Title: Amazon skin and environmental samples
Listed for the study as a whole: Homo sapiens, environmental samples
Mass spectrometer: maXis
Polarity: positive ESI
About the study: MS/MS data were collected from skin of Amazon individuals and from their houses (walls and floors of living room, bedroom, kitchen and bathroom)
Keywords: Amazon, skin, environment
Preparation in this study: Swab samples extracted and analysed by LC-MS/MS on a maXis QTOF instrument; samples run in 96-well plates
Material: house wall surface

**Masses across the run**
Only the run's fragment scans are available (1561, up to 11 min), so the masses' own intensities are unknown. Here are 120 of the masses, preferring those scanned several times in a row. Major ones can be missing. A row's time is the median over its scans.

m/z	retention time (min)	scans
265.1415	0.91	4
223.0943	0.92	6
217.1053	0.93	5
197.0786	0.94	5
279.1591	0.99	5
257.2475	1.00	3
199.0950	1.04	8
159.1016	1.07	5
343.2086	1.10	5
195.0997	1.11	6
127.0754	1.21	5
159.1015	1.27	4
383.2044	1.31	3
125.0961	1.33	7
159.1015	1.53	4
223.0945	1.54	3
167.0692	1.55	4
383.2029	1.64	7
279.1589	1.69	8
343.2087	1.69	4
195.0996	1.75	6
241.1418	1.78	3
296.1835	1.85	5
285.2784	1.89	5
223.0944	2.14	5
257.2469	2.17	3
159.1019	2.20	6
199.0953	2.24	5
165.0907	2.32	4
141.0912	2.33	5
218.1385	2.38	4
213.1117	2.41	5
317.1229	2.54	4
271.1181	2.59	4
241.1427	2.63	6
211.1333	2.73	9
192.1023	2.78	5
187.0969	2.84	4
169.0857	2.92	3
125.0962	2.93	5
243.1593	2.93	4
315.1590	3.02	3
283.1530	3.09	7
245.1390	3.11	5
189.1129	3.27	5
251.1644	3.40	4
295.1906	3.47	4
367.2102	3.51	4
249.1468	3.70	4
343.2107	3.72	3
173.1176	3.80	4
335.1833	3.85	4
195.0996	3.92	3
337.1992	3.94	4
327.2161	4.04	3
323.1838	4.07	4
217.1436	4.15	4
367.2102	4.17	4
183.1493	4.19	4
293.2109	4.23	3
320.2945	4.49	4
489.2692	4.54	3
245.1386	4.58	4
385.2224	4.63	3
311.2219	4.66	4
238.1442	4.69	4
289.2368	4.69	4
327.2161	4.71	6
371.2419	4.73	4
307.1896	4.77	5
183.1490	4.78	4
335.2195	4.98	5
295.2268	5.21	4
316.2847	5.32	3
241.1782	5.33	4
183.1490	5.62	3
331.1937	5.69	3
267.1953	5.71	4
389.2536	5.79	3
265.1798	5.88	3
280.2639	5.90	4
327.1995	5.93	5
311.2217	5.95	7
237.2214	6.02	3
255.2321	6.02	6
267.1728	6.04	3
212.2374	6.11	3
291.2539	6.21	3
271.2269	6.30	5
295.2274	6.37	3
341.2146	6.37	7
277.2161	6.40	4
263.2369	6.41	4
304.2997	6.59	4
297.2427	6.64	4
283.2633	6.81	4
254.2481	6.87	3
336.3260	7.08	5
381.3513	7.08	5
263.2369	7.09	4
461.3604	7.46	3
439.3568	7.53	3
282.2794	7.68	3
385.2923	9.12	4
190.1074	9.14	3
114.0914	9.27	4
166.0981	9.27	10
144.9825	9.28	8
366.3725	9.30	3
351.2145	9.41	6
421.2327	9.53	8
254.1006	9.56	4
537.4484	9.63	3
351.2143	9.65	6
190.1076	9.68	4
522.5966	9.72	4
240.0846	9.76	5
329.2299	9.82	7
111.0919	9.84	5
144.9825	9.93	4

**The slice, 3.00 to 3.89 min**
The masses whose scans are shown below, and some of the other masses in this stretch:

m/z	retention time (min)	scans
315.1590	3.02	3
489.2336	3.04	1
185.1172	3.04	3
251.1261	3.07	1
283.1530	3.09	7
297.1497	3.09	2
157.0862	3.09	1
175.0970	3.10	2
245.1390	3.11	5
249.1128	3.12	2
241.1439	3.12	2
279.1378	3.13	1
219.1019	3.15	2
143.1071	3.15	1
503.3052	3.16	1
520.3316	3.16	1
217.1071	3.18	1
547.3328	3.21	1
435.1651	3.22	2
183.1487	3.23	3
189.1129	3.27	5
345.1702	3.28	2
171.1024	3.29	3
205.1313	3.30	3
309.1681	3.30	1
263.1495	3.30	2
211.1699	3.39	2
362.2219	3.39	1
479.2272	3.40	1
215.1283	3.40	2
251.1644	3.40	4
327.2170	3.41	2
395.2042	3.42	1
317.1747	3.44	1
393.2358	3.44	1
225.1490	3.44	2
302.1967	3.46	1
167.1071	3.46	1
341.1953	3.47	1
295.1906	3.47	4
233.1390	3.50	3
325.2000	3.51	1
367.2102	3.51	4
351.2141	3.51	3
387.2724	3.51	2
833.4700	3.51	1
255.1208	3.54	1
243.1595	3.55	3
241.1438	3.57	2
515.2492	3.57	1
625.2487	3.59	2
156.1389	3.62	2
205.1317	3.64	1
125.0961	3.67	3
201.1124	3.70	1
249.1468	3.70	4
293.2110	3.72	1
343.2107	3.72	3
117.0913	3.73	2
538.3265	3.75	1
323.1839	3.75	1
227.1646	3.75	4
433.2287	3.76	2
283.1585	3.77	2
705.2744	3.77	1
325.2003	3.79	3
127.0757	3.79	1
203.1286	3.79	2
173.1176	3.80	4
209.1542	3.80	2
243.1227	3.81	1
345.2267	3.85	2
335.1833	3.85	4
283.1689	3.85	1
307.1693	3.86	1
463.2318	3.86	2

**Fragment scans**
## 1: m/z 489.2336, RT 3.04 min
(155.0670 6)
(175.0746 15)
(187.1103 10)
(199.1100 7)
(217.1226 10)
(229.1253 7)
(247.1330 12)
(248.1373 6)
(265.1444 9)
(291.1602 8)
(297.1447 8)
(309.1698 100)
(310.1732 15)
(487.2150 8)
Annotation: Best ion formula, uncertain: C23H37O11+. Confidence 0.82.
Peak formulas, by exact mass: 175.0746 C11H11O2+; 217.1226 C14H17O2+; 247.1330 C15H19O3+; 265.1444 C15H21O4+; 291.1602 C17H23O4+ (C6H14O7 lost); 309.1698 C17H25O5+ (C6H12O6 lost)

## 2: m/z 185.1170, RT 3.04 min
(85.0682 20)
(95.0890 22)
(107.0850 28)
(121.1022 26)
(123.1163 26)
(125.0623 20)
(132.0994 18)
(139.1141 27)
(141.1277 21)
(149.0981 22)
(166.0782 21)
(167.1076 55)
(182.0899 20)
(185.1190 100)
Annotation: Mass differences fit CO2 to 141.1277. Low-mass fragments fit 167.1076 C10H15O2+, 123.1163 C9H15+, 121.1022 C9H13+, 107.0850 C8H11+.

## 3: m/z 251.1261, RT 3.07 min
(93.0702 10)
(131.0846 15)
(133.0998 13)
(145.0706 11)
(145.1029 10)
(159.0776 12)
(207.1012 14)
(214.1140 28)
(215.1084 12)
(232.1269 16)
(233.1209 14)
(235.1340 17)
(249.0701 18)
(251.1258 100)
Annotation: Best ion formula, uncertain: C12H20NaO4+.

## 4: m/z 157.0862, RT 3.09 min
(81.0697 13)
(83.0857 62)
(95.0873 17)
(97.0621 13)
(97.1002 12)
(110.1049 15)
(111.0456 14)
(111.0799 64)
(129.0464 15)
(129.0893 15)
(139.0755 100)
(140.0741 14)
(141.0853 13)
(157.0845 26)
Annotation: The ion is C8H13O3+. A better scan would help confirm this. Confidence 0.98.
Structure candidates, most likely first: Suberic acid, O=C(O)CCCCCCC(=O)O as [M+H-H2O]+: 0.12; 3,3,5-trimethyloxane-2,6-dione, CC1CC(C)(C)C(=O)OC1=O as [M+H]+: 0.06; 3,3,5,5-tetramethyloxolane-2,4-dione, CC1(C)OC(=O)C(C)(C)C1=O as [M+H]+: 0.04; something else: 0.78
Peak formulas, by exact mass: 81.0697 C6H9+ (C2H4O3 lost); 83.0857 C6H11+ (C2H2O3 lost); 111.0799 C7H11O+ (CH2O2 lost); 139.0755 C8H11O2+ (H2O lost); 157.0845 C8H13O3+ precursor

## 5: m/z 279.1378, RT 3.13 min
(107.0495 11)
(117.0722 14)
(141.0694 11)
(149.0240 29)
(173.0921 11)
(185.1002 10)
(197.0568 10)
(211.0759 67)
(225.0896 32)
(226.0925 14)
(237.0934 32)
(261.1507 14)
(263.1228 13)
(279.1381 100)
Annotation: Best ion formula, uncertain: C19H19O2+.

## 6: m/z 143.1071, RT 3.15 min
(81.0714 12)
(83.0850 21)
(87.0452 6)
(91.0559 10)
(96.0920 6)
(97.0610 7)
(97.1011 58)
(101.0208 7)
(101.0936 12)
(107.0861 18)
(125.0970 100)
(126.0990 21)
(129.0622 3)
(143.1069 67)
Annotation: Ion C8H15O2+, likely [M+H]+ of C8H14O2; structure open. A better scan would help confirm this. Confidence 0.91.
Structure candidates for C8H14O2 [M+H]+, most likely first: gamma-Octanolactone, CCCCC1CCC(=O)O1: 0.09; CCCC1CCCC(=O)O1: 0.04; something else: 0.87
Peak formulas, by exact mass: 83.0850 C6H11+ (C2H4O2 lost); 97.1011 C7H13+ (CH2O2 lost); 107.0861 C8H11+ (2 H2O lost); 125.0970 C8H13O+ (H2O lost); 143.1069 C8H15O2+ precursor

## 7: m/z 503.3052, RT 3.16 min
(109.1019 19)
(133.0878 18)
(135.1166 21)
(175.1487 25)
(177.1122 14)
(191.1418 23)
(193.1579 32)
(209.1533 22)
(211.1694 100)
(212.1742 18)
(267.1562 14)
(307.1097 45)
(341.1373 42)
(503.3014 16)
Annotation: [M+H]+ of C22H46O12, probably undecaethylene glycol, OCCOCCOCCOCCOCCOCCOCCOCCOCCOCCOCCO. Confidence 0.77. Likely class: Organooxygen compounds. A better scan would help confirm this.
Structure candidates for C22H46O12 [M+H]+, most likely first: undecaethylene glycol, OCCOCCOCCOCCOCCOCCOCCOCCOCCOCCOCCO: 0.77; something else: 0.23
Peak formulas, by exact mass: 109.1019 C8H13+; 135.1166 C10H15+; 175.1487 C13H19+; 177.1122 C8H17O4+ (piece *CCOCCOCCOCCO); 191.1418 C13H19O+; 193.1579 C13H21O+; 209.1533 C13H21O2+; 211.1694 C13H23O2+; 503.3014 C22H47O12+ precursor

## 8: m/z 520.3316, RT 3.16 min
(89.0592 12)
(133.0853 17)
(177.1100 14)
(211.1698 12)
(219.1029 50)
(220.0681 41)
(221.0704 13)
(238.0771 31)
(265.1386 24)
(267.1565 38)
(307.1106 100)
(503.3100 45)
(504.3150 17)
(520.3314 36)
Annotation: Appears at about the same time as scan 7, and the two masses fit one molecule, C22H46O12, as [M+H]+ there and [M+NH4]+ here. So this ion is probably C22H50NO12+.

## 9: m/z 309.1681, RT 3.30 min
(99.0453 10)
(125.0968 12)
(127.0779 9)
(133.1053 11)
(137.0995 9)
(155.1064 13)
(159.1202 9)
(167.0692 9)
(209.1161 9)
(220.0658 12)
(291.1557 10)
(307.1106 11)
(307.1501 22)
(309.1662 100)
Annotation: Best ion formula, uncertain: C15H26NaO5+.

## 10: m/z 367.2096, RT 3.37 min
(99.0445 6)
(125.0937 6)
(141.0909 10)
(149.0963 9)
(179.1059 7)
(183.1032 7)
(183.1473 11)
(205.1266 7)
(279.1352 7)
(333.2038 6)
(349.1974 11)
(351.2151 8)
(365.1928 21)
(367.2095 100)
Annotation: Best ion formula, uncertain: C20H31O6+. The call may need more than this one scan.

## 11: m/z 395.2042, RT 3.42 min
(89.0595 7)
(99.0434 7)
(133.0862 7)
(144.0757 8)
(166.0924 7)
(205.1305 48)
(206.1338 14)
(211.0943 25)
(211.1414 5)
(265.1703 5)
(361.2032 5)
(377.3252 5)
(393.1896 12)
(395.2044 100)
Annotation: Best ion formula, uncertain: C19H32NaO7+. Another ion of the same compound would help confirm this.

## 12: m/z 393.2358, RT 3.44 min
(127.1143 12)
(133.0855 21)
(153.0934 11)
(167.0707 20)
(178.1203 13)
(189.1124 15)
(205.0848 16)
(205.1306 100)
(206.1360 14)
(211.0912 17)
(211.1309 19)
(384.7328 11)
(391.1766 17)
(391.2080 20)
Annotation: Unassigned.

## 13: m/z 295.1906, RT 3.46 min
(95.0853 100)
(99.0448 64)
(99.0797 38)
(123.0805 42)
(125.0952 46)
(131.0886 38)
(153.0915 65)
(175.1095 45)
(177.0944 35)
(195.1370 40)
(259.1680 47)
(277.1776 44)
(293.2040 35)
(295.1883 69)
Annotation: The ion is C17H27O4+.

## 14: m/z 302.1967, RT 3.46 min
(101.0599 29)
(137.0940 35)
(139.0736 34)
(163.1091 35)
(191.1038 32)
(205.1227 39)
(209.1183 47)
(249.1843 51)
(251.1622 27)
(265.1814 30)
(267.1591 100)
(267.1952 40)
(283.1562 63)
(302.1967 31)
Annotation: Best ion formula, uncertain: C15H28NO5+. Much of the strong signal is not assigned to this ion.

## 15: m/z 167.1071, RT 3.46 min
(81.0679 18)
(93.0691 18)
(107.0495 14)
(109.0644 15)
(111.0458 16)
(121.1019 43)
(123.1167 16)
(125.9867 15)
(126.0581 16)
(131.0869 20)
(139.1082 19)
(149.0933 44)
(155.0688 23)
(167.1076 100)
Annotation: Ion C10H15O2+, likely [M+H]+ of C10H14O2; structure open.

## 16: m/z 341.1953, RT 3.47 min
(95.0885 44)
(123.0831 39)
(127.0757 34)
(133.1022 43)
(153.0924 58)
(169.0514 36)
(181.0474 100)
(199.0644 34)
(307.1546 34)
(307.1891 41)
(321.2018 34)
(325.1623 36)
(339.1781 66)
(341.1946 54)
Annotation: Best ion formula, uncertain: C18H29O6+. A better scan would help confirm this.

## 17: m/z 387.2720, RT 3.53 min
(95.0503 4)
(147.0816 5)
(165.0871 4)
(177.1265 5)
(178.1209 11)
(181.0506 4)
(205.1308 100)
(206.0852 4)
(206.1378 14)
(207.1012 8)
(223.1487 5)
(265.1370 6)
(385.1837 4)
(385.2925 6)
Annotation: The ion is C20H36N4NaO2+. A better scan would help confirm this. Confidence 0.92.
Peak formulas, by exact mass: 177.1265 C12H17O+; 178.1209 C9H17NNaO+; 205.1308 C10H18N2NaO+ (C10H18N2O lost); 223.1487 C17H19+

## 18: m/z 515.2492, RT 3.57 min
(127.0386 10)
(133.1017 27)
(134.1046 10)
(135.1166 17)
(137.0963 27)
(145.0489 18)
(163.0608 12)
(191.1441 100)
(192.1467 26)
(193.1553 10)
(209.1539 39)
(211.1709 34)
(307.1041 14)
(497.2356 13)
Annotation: Ion C25H39O11+, likely [M+H]+ of C25H38O11; structure open. Confidence 0.81.
Structure candidates for C25H38O11 [M+H]+, most likely first: CC1=CC(=O)CC(C)(C)C1C=CC(C)OC1OC(CO)C(O)C(OC(=O)CC(C)(O)CC(=O)O)C1O (in silico): 0.09; CC1=CC(=O)CC(C)(C)C1C=CC(C)OC1OC(COC(=O)CC(C)(O)CC(=O)O)C(O)C(O)C1O (in silico): 0.09; something else: 0.82
Peak formulas, by exact mass: 127.0386 C6H7O3+; 133.1017 C10H13+; 135.1166 C10H15+; 137.0963 C9H13O+; 145.0489 C6H9O4+; 163.0608 C6H11O5+; 191.1441 C13H19O+; 209.1539 C13H21O2+; 307.1041 C12H19O9+; 497.2356 C25H37O10+ (H2O lost)

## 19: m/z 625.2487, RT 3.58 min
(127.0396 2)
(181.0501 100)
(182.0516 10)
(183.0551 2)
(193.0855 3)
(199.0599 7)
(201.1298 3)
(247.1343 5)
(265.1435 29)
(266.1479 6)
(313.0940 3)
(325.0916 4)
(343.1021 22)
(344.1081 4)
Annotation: Tentatively COc1cc(C(=O)OCC2OC(OC3CC4(C)COC(C)(C3)C4(O)C=CC(C)=CC(=O)O)C(O)C(O)C2O)cc(OC)c1O or a related isomer (C30H40O14, [M+H]+). Confidence 0.61.
Peak formulas, by exact mass: 181.0501 C9H9O4+; 199.0599 C9H11O5+; 247.1343 C15H19O3+; 265.1435 C15H21O4+; 343.1021 C15H19O9+

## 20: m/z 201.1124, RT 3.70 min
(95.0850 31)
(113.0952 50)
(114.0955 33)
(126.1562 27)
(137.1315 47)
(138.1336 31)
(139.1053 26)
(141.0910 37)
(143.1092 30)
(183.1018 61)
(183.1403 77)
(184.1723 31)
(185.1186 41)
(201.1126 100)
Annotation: Ion C10H17O4+, likely [M+H]+ of C10H16O4; structure open. Much of the strong signal is not assigned to this ion.

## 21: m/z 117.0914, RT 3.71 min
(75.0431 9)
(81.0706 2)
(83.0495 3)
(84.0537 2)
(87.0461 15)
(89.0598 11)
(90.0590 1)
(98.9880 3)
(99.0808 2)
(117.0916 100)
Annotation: Ion C6H13O2+, likely [M+H]+ of C6H12O2; structure open. Confidence 0.96. Likely class: Fatty Acyls.
Structure candidates for C6H12O2 [M+H]+, most likely first: hexanoate, CCCCCC(=O)O: 0.37; 4-Methylvaleric acid, CC(C)CCC(=O)O: 0.07; 2-Methylvaleric Acid, CCCC(C)C(=O)O: 0.04; 2,2-dimethylbutyric acid, CCC(C)(C)C(=O)O: 0.03; 2-ethylbutyric acid, CCC(CC)C(=O)O: 0.03; something else: 0.46
Peak formulas, by exact mass: 75.0431 C3H7O2+ (C3H6 lost); 81.0706 C6H9+ (2 H2O lost); 83.0495 C5H7O+; 89.0598 C4H9O2+ (C2H4 lost); 99.0808 C6H11O+ (H2O lost); 117.0916 C6H13O2+ precursor

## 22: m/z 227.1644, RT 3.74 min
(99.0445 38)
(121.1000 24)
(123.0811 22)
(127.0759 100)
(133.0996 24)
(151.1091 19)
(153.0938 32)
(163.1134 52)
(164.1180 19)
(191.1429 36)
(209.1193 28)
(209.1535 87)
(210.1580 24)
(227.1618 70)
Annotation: The ion is C13H23O3+. A better scan would help confirm this.

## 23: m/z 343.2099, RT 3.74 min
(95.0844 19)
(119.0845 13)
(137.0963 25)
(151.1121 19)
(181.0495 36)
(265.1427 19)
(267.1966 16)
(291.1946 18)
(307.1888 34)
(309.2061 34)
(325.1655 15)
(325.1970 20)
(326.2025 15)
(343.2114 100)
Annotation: Best ion formula, uncertain: C18H31O6+. A better scan would help confirm this.

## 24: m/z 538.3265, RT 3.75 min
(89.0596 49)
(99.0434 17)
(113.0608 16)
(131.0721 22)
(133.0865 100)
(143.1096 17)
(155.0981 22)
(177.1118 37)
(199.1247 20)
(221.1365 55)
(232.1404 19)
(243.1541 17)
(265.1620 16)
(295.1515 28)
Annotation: Low-mass fragments fit 133.0865 C6H13O3+, 113.0608 C6H9O2+, 89.0596 C4H9O2+. Often a marker: 133.0865 (polyethylene glycol unit), 89.0596 (polyethylene glycol unit); isomers are possible.

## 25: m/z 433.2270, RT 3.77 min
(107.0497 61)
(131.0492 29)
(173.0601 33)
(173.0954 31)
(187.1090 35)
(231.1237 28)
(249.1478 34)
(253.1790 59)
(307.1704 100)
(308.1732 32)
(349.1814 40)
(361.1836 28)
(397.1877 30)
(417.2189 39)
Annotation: Low-mass fragments fit 107.0497 C7H7O+.

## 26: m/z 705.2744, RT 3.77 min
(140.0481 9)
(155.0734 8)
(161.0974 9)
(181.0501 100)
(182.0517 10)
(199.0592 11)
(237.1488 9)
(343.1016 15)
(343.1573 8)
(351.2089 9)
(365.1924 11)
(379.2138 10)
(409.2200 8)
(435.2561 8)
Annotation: Ion C35H45O15+, likely [M+H]+ of C35H44O15; structure open. Confidence 0.87. Likely class: Lignan glycosides. A better scan would help confirm this.
Structure candidates for C35H44O15 [M+H]+, most likely first: COc1cc(CC(CO)C(CO)Cc2ccc(OC3OC(COC(=O)c4cc(OC)c(O)c(OC)c4)C(O)C(O)C3O)c(OC)c2)ccc1O (in silico): 0.13; something else: 0.87
Peak formulas, by exact mass: 181.0501 C9H9O4+; 199.0592 C9H11O5+; 237.1488 C14H21O3+; 343.1016 C15H19O9+; 351.2089 C27H27+; 365.1924 C27H25O+; 379.2138 C21H31O6+; 409.2200 C22H33O7+

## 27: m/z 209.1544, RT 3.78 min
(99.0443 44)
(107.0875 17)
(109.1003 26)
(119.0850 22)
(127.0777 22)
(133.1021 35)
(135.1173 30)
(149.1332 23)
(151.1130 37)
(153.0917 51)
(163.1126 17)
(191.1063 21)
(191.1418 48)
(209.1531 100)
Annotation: The ion is C13H21O2+. Confidence 1.00.
Peak formulas, by exact mass: 99.0443 C5H7O2+ (C8H14 lost); 109.1003 C8H13+ (C5H8O2 lost); 119.0850 C9H11+ (C4H10O2 lost); 133.1021 C10H13+ (C3H8O2 lost); 135.1173 C10H15+ (C3H6O2 lost); 149.1332 C11H17+ (C2H4O2 lost); 153.0917 C9H13O2+ (C4H8 lost); 163.1126 C11H15O+ (C2H6O lost); 191.1418 C13H19O+ (H2O lost); 209.1531 C13H21O2+ precursor

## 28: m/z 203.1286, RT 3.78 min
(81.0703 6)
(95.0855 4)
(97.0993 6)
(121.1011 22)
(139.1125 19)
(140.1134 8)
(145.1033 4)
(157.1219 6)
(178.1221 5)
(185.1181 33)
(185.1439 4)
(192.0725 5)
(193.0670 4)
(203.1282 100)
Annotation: The ion is C10H19O4+. Confidence 1.00.
Peak formulas, by exact mass: 81.0703 C6H9+ (C4H10O4 lost); 95.0855 C7H11+ (C3H8O4 lost); 121.1011 C9H13+; 139.1125 C9H15O+ (CH2O2 + H2O lost); 157.1219 C9H17O2+ (CH2O2 lost); 185.1181 C10H17O3+ (H2O lost); 203.1282 C10H19O4+ precursor

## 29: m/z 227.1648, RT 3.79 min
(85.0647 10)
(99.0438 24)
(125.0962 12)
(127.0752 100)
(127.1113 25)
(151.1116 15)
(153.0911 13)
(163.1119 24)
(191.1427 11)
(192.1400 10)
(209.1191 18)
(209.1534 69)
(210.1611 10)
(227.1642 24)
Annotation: The ion is C13H23O3+. Confidence 0.98.
Peak formulas, by exact mass: 85.0647 C5H9O+ (C8H14O2 lost); 99.0438 C5H7O2+ (C8H16O lost); 125.0962 C8H13O+ (C5H10O2 lost); 127.0752 C7H11O2+ (C6H12O lost); 127.1113 C8H15O+ (C5H8O2 lost); 151.1116 C10H15O+ (C3H8O2 lost); 153.0911 C9H13O2+ (C4H10O lost); 163.1119 C11H15O+; 191.1427 C13H19O+ (2 H2O lost); 209.1534 C13H21O2+ (H2O lost); 227.1642 C13H23O3+ precursor

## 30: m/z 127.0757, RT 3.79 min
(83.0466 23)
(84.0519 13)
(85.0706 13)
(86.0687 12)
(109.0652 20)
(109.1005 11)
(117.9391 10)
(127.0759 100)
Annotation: Best ion formula, uncertain: C7H11O2+.

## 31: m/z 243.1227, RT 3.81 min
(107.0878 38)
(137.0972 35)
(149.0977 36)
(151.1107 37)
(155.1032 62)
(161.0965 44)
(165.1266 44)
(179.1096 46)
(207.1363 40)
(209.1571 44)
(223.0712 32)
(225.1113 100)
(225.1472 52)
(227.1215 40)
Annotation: Best ion formula, uncertain: C12H19O5+. Much of the strong signal is not assigned to this ion.

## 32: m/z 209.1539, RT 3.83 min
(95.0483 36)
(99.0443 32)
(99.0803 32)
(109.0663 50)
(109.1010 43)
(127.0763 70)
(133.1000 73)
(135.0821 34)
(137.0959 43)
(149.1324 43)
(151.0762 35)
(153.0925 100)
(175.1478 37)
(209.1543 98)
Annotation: The ion is C13H21O2+. A better scan would help confirm this.

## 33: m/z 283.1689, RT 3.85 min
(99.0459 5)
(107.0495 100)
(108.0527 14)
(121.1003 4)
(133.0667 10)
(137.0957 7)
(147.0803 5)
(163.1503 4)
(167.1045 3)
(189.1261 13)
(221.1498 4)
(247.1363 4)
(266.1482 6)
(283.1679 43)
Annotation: Best ion formula, uncertain: C19H23O2+. May be an in-source fragment. Confidence 0.83.
Peak formulas, by exact mass: 107.0495 C7H7O+ (C12H16O lost); 137.0957 C9H13O+ (C10H10O lost); 147.0803 C10H11O+ (C9H12O lost); 283.1679 C19H23O2+ precursor

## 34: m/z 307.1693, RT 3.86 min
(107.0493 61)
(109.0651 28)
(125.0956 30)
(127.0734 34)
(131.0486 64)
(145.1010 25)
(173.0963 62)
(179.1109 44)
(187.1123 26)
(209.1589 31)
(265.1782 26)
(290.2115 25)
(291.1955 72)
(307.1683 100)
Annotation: The ion is C21H23O2+. May be an in-source fragment. Much of the strong signal is not assigned to this ion.

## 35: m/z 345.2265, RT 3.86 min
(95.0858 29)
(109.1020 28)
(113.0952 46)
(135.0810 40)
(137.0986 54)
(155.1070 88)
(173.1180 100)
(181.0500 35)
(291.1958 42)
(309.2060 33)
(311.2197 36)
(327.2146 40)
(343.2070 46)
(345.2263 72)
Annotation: Best ion formula, uncertain: C18H33O6+. Confidence 0.61.
Peak formulas, by exact mass: 95.0858 C7H11+; 109.1020 C8H13+; 113.0952 C7H13O+; 135.0810 C9H11O+; 155.1070 C9H15O2+ (C9H18O4 lost); 173.1180 C9H17O3+ (C9H16O3 lost); 181.0500 C9H9O4+; 291.1958 C18H27O3+ (3 H2O lost); 309.2060 C18H29O4+ (2 H2O lost); 327.2146 C18H31O5+ (H2O lost); 345.2263 C18H33O6+ precursor

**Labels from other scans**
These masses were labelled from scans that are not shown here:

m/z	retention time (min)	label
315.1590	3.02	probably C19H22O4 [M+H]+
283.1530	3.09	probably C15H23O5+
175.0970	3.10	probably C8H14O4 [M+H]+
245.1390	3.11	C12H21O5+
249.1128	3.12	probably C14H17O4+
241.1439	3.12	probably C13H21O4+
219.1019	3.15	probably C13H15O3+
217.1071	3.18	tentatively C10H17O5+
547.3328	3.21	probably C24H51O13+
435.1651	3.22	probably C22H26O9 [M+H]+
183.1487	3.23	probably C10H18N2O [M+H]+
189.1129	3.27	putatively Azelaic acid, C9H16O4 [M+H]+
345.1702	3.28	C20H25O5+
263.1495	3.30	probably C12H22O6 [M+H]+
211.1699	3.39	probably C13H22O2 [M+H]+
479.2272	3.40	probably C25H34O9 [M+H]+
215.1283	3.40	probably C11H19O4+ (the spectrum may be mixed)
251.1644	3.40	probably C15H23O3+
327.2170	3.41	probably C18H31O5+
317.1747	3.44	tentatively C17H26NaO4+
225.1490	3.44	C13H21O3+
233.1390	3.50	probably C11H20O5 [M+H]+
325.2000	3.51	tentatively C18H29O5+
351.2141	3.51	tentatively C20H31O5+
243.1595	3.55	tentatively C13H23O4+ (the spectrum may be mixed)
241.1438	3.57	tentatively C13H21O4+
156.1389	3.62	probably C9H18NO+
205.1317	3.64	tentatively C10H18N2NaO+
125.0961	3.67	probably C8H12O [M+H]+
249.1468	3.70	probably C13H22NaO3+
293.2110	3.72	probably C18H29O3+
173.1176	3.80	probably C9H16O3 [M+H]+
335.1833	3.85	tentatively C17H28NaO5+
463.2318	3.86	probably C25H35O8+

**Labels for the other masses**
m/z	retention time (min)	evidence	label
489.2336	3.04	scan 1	tentatively C23H37O11+
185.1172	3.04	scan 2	unknown
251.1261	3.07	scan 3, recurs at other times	tentatively C12H20NaO4+ (perhaps background, or a peak's tail)
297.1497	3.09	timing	probably [M+H-H2O]+ of the molecule that gives 315.1590 (C19H22O4)
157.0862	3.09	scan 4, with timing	probably [M+H-H2O]+ of the molecule that gives 175.0970 (C8H14O4)
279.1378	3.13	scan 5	tentatively C19H19O2+
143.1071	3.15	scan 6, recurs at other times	probably C8H14O2 [M+H]+ (perhaps background, or a peak's tail)
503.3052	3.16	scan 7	likely undecaethylene glycol, C22H46O12 [M+H]+, usually a lab contaminant
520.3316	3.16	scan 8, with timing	probably [M+NH4]+ of the molecule that gives 503.3052 (likely undecaethylene glycol), usually a lab contaminant
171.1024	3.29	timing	probably [M+H-H2O]+ of the molecule that gives 189.1129 (putatively Azelaic acid)
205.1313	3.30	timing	probably [M+Na]+ of the molecule that gives 183.1487 (C10H18N2O)
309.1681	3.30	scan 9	tentatively C15H26NaO5+
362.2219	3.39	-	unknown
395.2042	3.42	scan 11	tentatively C19H32NaO7+
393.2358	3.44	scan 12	unknown
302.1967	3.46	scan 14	tentatively C15H28NO5+ (the spectrum may be mixed)
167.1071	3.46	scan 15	probably C10H14O2 [M+H]+
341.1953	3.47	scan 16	tentatively C18H29O6+
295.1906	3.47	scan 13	probably C17H27O4+
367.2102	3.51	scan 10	tentatively C20H31O6+
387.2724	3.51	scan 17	probably C20H36N4NaO2+
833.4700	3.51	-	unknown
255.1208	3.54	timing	probably [M+Na]+ of the molecule that gives 233.1390 (C11H20O5)
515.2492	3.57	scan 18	probably C25H38O11 [M+H]+
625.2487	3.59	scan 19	tentatively COc1cc(C(=O)OCC2OC(OC3CC4(C)COC(C)(C3)C4(O)C=CC(C)=CC(=O)O)C(O)C(O)C2O)cc(OC)c1O or an isomer, C30H40O14 [M+H]+
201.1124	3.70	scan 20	probably C10H16O4 [M+H]+ (the spectrum may be mixed)
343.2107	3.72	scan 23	tentatively C18H31O6+
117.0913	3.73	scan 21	probably C6H12O2 [M+H]+
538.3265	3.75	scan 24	unknown
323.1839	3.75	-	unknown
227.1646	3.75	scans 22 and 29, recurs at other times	probably C13H23O3+ (perhaps background, or a peak's tail)
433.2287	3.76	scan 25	unknown
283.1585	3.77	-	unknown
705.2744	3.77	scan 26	probably C35H44O15 [M+H]+
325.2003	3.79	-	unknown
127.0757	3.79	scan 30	tentatively C7H11O2+
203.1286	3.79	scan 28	C10H19O4+
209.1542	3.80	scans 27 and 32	C13H21O2+
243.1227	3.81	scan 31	tentatively C12H19O5+ (the spectrum may be mixed)
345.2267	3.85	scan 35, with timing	probably [2M+H]+ of the molecule that gives 173.1176 (C9H16O3)
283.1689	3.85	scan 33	tentatively C19H23O2+
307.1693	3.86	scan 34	probably C21H23O2+ (the spectrum may be mixed)

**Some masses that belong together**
- At 3.02 min, 2 masses probably come from one molecule, C19H22O4: 315.1590 [M+H]+ and 297.1497 [M+H-H2O]+.
- At 3.10 min, 2 masses probably come from one molecule, C8H14O4: 175.0970 [M+H]+ and 157.0862 [M+H-H2O]+.
- At 3.16 min, 2 masses probably come from one molecule, likely undecaethylene glycol (C22H46O12), usually a lab contaminant: 503.3052 [M+H]+ and 520.3316 [M+NH4]+.
- At 3.23 min, 2 masses probably come from one molecule, C10H18N2O: 183.1487 [M+H]+ and 205.1313 [M+Na]+.
- At 3.27 min, 2 masses probably come from one molecule, putatively Azelaic acid (C9H16O4): 189.1129 [M+H]+ and 171.1024 [M+H-H2O]+.
- At 3.50 min, 2 masses probably come from one molecule, C11H20O5: 233.1390 [M+H]+ and 255.1208 [M+Na]+.
- At 3.80 min, 2 masses probably come from one molecule, C9H16O3: 173.1176 [M+H]+ and 345.2267 [2M+H]+.